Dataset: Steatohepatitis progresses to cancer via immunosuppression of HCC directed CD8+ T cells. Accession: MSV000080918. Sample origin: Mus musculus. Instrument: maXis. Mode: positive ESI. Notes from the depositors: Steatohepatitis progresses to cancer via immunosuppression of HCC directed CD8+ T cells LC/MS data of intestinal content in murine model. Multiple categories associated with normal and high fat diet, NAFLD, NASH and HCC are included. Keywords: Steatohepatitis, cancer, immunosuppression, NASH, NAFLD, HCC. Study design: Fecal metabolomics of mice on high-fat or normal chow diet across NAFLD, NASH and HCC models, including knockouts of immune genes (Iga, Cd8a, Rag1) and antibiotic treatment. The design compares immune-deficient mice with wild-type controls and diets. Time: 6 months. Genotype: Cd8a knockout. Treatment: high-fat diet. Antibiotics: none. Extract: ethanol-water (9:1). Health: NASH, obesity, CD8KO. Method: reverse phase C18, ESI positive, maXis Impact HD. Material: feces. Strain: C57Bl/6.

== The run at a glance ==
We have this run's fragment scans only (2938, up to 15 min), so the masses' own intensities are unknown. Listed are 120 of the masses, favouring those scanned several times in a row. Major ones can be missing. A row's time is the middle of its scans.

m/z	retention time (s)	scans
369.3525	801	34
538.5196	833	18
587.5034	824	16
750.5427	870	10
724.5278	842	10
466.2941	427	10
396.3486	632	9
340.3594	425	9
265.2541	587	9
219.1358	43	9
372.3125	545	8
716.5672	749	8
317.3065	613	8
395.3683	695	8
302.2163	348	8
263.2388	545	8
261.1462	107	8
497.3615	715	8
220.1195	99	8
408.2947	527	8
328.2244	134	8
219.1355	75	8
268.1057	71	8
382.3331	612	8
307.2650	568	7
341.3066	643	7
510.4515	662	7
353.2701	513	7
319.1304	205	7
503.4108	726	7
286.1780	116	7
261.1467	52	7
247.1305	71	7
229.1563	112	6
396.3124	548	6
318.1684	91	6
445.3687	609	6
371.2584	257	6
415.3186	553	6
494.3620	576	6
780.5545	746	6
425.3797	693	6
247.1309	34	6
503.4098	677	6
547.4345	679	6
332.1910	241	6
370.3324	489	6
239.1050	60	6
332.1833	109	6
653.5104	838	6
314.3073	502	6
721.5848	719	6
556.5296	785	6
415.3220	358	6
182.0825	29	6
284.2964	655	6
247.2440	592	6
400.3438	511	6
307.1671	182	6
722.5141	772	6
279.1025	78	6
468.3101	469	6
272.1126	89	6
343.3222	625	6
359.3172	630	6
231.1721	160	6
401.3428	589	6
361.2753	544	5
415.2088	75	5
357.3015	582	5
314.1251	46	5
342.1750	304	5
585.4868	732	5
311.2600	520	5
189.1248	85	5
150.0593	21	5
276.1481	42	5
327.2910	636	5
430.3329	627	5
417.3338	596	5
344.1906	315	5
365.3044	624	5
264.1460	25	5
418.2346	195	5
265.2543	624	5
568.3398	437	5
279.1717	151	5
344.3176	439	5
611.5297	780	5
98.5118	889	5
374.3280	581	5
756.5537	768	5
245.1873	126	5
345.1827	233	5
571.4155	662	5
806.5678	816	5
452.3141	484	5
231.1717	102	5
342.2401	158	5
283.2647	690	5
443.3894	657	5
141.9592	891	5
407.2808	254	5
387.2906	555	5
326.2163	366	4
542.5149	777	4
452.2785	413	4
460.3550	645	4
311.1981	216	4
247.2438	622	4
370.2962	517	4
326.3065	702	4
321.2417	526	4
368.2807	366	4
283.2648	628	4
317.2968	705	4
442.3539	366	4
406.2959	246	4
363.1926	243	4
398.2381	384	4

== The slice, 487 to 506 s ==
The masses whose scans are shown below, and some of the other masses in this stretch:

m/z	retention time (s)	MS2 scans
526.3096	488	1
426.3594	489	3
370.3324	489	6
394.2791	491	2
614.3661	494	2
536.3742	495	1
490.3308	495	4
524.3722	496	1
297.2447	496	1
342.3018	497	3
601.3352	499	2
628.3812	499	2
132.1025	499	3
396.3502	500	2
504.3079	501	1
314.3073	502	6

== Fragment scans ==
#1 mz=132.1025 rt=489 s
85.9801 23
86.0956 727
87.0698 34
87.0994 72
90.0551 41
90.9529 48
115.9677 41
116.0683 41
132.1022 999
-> Tentatively Leucine, CC(C)CC(N)C(=O)O or a related isomer (C6H13NO2, [M+H]+). Class: Carboxylic acids and derivatives. This scan alone may not settle the call.
Peak formulas, by exact mass:
  86.0956 C5H12N+ loss of CH2O2
  90.0551 C3H8NO2+ loss of C3H6
  132.1022 C6H14NO2+ (precursor)

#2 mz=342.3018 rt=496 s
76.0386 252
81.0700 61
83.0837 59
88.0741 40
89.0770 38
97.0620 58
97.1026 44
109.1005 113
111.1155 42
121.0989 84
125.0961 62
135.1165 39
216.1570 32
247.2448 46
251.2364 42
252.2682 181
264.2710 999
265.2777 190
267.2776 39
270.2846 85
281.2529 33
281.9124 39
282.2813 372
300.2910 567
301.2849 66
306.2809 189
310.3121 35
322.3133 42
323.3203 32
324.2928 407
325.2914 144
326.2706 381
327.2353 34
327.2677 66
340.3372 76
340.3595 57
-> Ion C20H40NO3+, likely [M+H]+ of C20H39NO3; structure open.
Peak formulas, by exact mass:
  76.0386 C2H6NO2+
  81.0700 C6H9+
  109.1005 C8H13+
  125.0961 C8H13O+
  251.2364 C17H31O+ loss of C3H9NO2
  252.2682 C17H34N+ loss of C3H6O3
  264.2710 C18H34N+ loss of C2H6O3
  282.2813 C18H36NO+ loss of C2H4O2
  300.2910 C18H38NO2+ loss of C2H2O
  306.2809 C20H36NO+ loss of 2 H2O
  324.2928 C20H38NO2+ loss of H2O
  326.2706 C19H36NO3+ loss of CH4

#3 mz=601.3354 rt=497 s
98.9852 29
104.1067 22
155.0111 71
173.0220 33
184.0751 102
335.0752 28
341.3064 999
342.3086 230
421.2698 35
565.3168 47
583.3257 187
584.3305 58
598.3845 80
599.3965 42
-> Likely the lipid LPI 18:0 (C27H53O12P, [M+H]+).
Peak formulas, by exact mass:
  155.0111 C3H8O5P+
  341.3064 C21H41O3+
  565.3168 C27H50O10P+ loss of 2 H2O
  583.3257 C27H52O11P+ loss of H2O

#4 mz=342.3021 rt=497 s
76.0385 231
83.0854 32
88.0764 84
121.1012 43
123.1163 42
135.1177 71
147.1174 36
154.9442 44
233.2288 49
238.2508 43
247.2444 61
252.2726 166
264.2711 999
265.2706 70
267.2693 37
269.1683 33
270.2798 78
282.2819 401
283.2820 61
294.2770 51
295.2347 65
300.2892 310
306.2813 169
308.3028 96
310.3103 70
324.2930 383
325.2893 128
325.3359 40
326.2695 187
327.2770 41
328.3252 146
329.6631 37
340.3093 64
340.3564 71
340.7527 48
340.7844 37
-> Ion C20H40NO3+, likely [M+H]+ of C20H39NO3; structure open. This scan alone may not settle the call.
Peak formulas, by exact mass:
  76.0385 C2H6NO2+
  88.0764 C4H10NO+
  121.1012 C9H13+
  123.1163 C9H15+
  135.1177 C10H15+
  247.2444 C18H31+
  264.2711 C18H34N+ loss of C2H6O3
  270.2798 C17H36NO+ loss of C3H4O2
  282.2819 C18H36NO+ loss of C2H4O2
  300.2892 C18H38NO2+ loss of C2H2O
  306.2813 C20H36NO+ loss of 2 H2O
  326.2695 C19H36NO3+ loss of CH4

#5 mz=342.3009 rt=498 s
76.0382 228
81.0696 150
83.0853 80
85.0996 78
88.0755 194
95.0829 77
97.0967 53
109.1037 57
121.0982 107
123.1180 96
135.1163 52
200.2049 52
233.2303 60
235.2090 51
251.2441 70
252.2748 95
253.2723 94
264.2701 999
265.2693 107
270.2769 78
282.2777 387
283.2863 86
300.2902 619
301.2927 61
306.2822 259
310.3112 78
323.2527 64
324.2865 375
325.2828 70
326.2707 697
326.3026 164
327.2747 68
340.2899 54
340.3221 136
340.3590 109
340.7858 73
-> Ion C20H40NO3+, likely [M+H]+ of C20H39NO3; structure open.
Peak formulas, by exact mass:
  81.0696 C6H9+
  83.0853 C6H11+
  88.0755 C4H10NO+
  123.1180 C9H15+
  135.1163 C10H15+
  264.2701 C18H34N+ loss of C2H6O3
  282.2777 C18H36NO+ loss of C2H4O2
  300.2902 C18H38NO2+ loss of C2H2O
  326.2707 C19H36NO3+ loss of CH4

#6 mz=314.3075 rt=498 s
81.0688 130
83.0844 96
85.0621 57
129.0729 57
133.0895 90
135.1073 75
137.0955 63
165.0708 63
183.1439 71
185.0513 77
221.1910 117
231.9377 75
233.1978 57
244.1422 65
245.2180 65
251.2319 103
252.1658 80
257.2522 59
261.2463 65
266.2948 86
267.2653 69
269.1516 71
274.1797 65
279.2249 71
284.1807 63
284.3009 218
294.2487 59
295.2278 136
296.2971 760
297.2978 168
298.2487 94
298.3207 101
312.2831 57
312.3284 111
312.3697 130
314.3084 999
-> Ion formula probably C19H40NO2+.

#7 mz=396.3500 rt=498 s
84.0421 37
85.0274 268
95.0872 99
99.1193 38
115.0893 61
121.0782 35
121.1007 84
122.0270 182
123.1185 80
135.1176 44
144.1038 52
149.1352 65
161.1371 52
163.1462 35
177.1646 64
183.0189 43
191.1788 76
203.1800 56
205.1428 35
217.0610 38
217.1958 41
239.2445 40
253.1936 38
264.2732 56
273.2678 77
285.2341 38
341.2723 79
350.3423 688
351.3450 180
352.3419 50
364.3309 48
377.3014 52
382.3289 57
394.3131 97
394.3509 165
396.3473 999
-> Ion formula probably C24H46NO3+.

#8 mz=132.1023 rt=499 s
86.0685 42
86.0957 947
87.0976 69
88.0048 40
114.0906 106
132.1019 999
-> Ion C6H14NO2+, likely [M+H]+ of C6H13NO2; structure open. Class: Carboxylic acids and derivatives.
Peak formulas, by exact mass:
  86.0957 C5H12N+ loss of CH2O2
  114.0906 C6H12NO+ loss of H2O
  132.1019 C6H14NO2+ (precursor)
Possible structures for C6H13NO2 [M+H]+ (probability):
  Isoleucine, CCC(C)C(N)C(=O)O (15%)
  none of these (85%)

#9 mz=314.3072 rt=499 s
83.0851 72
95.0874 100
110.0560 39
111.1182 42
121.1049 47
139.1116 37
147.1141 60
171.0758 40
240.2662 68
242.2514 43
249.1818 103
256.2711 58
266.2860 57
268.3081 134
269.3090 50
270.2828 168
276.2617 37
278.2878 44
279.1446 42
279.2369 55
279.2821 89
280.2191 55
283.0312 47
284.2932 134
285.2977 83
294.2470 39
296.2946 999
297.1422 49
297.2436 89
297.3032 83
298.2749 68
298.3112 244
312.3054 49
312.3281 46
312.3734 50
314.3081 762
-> Ion C19H40NO2+, likely [M+H]+ of C19H39NO2; structure open.
Peak formulas, by exact mass:
  83.0851 C6H11+
  111.1182 C8H15+
  266.2860 C18H36N+ loss of CH4O2
  296.2946 C19H38NO+ loss of H2O
  298.2749 C18H36NO2+ loss of CH4
  314.3081 C19H40NO2+ (precursor)

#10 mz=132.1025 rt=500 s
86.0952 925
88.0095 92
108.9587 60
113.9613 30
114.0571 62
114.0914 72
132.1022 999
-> Ion formula C6H14NO2+; adduct and structure open. This scan alone may not settle the call.

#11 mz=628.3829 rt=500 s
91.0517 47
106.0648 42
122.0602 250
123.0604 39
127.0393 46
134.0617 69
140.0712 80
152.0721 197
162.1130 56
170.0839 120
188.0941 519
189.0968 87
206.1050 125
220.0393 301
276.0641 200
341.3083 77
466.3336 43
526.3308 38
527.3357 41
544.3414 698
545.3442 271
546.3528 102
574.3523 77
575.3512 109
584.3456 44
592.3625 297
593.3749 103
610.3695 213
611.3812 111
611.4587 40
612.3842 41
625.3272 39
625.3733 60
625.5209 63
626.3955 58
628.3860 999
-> Mass differences fit H2O to 610.3695, 2 H2O to 592.3625, 3 H2O to 574.3523. Fragments with one fitting formula: 152.0721 C8H10NO2+, 106.0648 C7H8N+.

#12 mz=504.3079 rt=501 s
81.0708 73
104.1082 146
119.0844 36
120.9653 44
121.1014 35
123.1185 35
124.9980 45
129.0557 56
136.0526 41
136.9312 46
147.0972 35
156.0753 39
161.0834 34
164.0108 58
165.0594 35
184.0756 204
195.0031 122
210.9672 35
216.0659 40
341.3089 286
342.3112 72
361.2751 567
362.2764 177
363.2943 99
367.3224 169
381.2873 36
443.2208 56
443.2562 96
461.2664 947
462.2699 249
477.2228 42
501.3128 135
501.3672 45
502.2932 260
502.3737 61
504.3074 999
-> Ion formula C23H48NNaO7P+; adduct and structure open. Class: Glycerophospholipids.
Peak formulas, by exact mass:
  81.0708 C6H9+
  104.1082 C5H14NO+
  129.0557 C6H9O3+
  184.0756 C12H10NO+
  195.0031 C3H9NaO6P+
  443.2562 C21H41NaO6P+ loss of C2H7NO
  461.2664 C21H43NaO7P+ loss of C2H5N
  504.3074 C23H48NNaO7P+ (precursor)

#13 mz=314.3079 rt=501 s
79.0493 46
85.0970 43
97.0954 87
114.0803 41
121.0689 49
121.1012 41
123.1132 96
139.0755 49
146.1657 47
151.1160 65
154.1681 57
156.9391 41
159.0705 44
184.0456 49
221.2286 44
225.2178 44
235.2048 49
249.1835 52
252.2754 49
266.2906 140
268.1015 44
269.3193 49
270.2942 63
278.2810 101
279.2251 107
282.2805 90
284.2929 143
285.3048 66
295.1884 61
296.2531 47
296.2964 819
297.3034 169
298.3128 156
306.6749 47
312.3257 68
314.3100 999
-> Mass differences fit H2O to 296.2964, CH4O to 282.2805. Formula candidates: C19H40NO2+ 0.64. If right, neutral C19H39NO2, [M+H]+. Under C19H40NO2+: fragment formulas: 296.2964 C19H38NO+, 282.2805 C18H36NO+, 121.1012 C9H13+.

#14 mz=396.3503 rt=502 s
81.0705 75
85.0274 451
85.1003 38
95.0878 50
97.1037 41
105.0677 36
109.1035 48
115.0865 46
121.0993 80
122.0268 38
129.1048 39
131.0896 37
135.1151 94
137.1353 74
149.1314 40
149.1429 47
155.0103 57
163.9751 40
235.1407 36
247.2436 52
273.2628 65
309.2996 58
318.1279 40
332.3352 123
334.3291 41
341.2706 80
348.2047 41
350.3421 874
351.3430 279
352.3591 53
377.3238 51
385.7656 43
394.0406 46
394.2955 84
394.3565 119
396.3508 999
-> Ion formula probably C24H46NO3+.
Peak formulas, by exact mass:
  81.0705 C6H9+
  85.0274 C4H5O2+
  85.1003 C6H13+
  247.2436 C18H31+ loss of C6H15NO3
  350.3421 C23H44NO+ loss of CH2O2
  352.3591 C23H46NO+ loss of CO2
  396.3508 C24H46NO3+ (precursor)

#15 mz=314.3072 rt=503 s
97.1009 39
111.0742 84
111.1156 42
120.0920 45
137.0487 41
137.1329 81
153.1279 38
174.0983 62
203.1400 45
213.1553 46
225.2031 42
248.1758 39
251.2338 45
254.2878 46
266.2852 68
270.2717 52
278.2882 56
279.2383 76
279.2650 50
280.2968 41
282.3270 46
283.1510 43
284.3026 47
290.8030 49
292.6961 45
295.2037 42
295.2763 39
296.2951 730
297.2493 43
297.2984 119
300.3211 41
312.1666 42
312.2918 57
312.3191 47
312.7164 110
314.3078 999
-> Ion C19H40NO2+, likely [M+H]+ of C19H39NO2; structure open.
Peak formulas, by exact mass:
  97.1009 C7H13+
  137.1329 C10H17+
  153.1279 C10H17O+
  266.2852 C18H36N+ loss of CH4O2
  296.2951 C19H38NO+ loss of H2O
  314.3078 C19H40NO2+ (precursor)

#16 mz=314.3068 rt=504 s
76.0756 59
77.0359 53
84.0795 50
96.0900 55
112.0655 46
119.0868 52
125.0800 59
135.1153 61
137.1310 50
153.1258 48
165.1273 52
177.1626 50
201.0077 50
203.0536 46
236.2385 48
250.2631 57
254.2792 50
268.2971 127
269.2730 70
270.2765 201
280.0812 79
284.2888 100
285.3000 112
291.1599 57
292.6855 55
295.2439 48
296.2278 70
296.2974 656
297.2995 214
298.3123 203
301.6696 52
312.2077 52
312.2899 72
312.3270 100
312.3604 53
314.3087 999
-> Ion formula C19H40NO2+; adduct and structure open.

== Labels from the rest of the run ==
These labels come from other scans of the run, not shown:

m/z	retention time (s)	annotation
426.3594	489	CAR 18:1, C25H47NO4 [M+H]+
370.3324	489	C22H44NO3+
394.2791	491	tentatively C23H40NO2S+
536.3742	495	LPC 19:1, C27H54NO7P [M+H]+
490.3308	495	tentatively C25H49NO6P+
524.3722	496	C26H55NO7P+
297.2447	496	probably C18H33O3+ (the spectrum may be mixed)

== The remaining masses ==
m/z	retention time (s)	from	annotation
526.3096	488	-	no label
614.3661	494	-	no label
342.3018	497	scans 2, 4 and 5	probably C20H39NO3 [M+H]+
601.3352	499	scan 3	likely LPI 18:0, C27H53O12P [M+H]+
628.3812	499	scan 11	no label
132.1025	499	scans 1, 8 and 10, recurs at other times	tentatively Leucine or an isomer, C6H13NO2 [M+H]+ (perhaps background, or a peak's tail)
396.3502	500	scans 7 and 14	tentatively C24H46NO3+
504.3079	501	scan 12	C23H48NNaO7P+
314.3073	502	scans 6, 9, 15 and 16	probably C19H39NO2 [M+H]+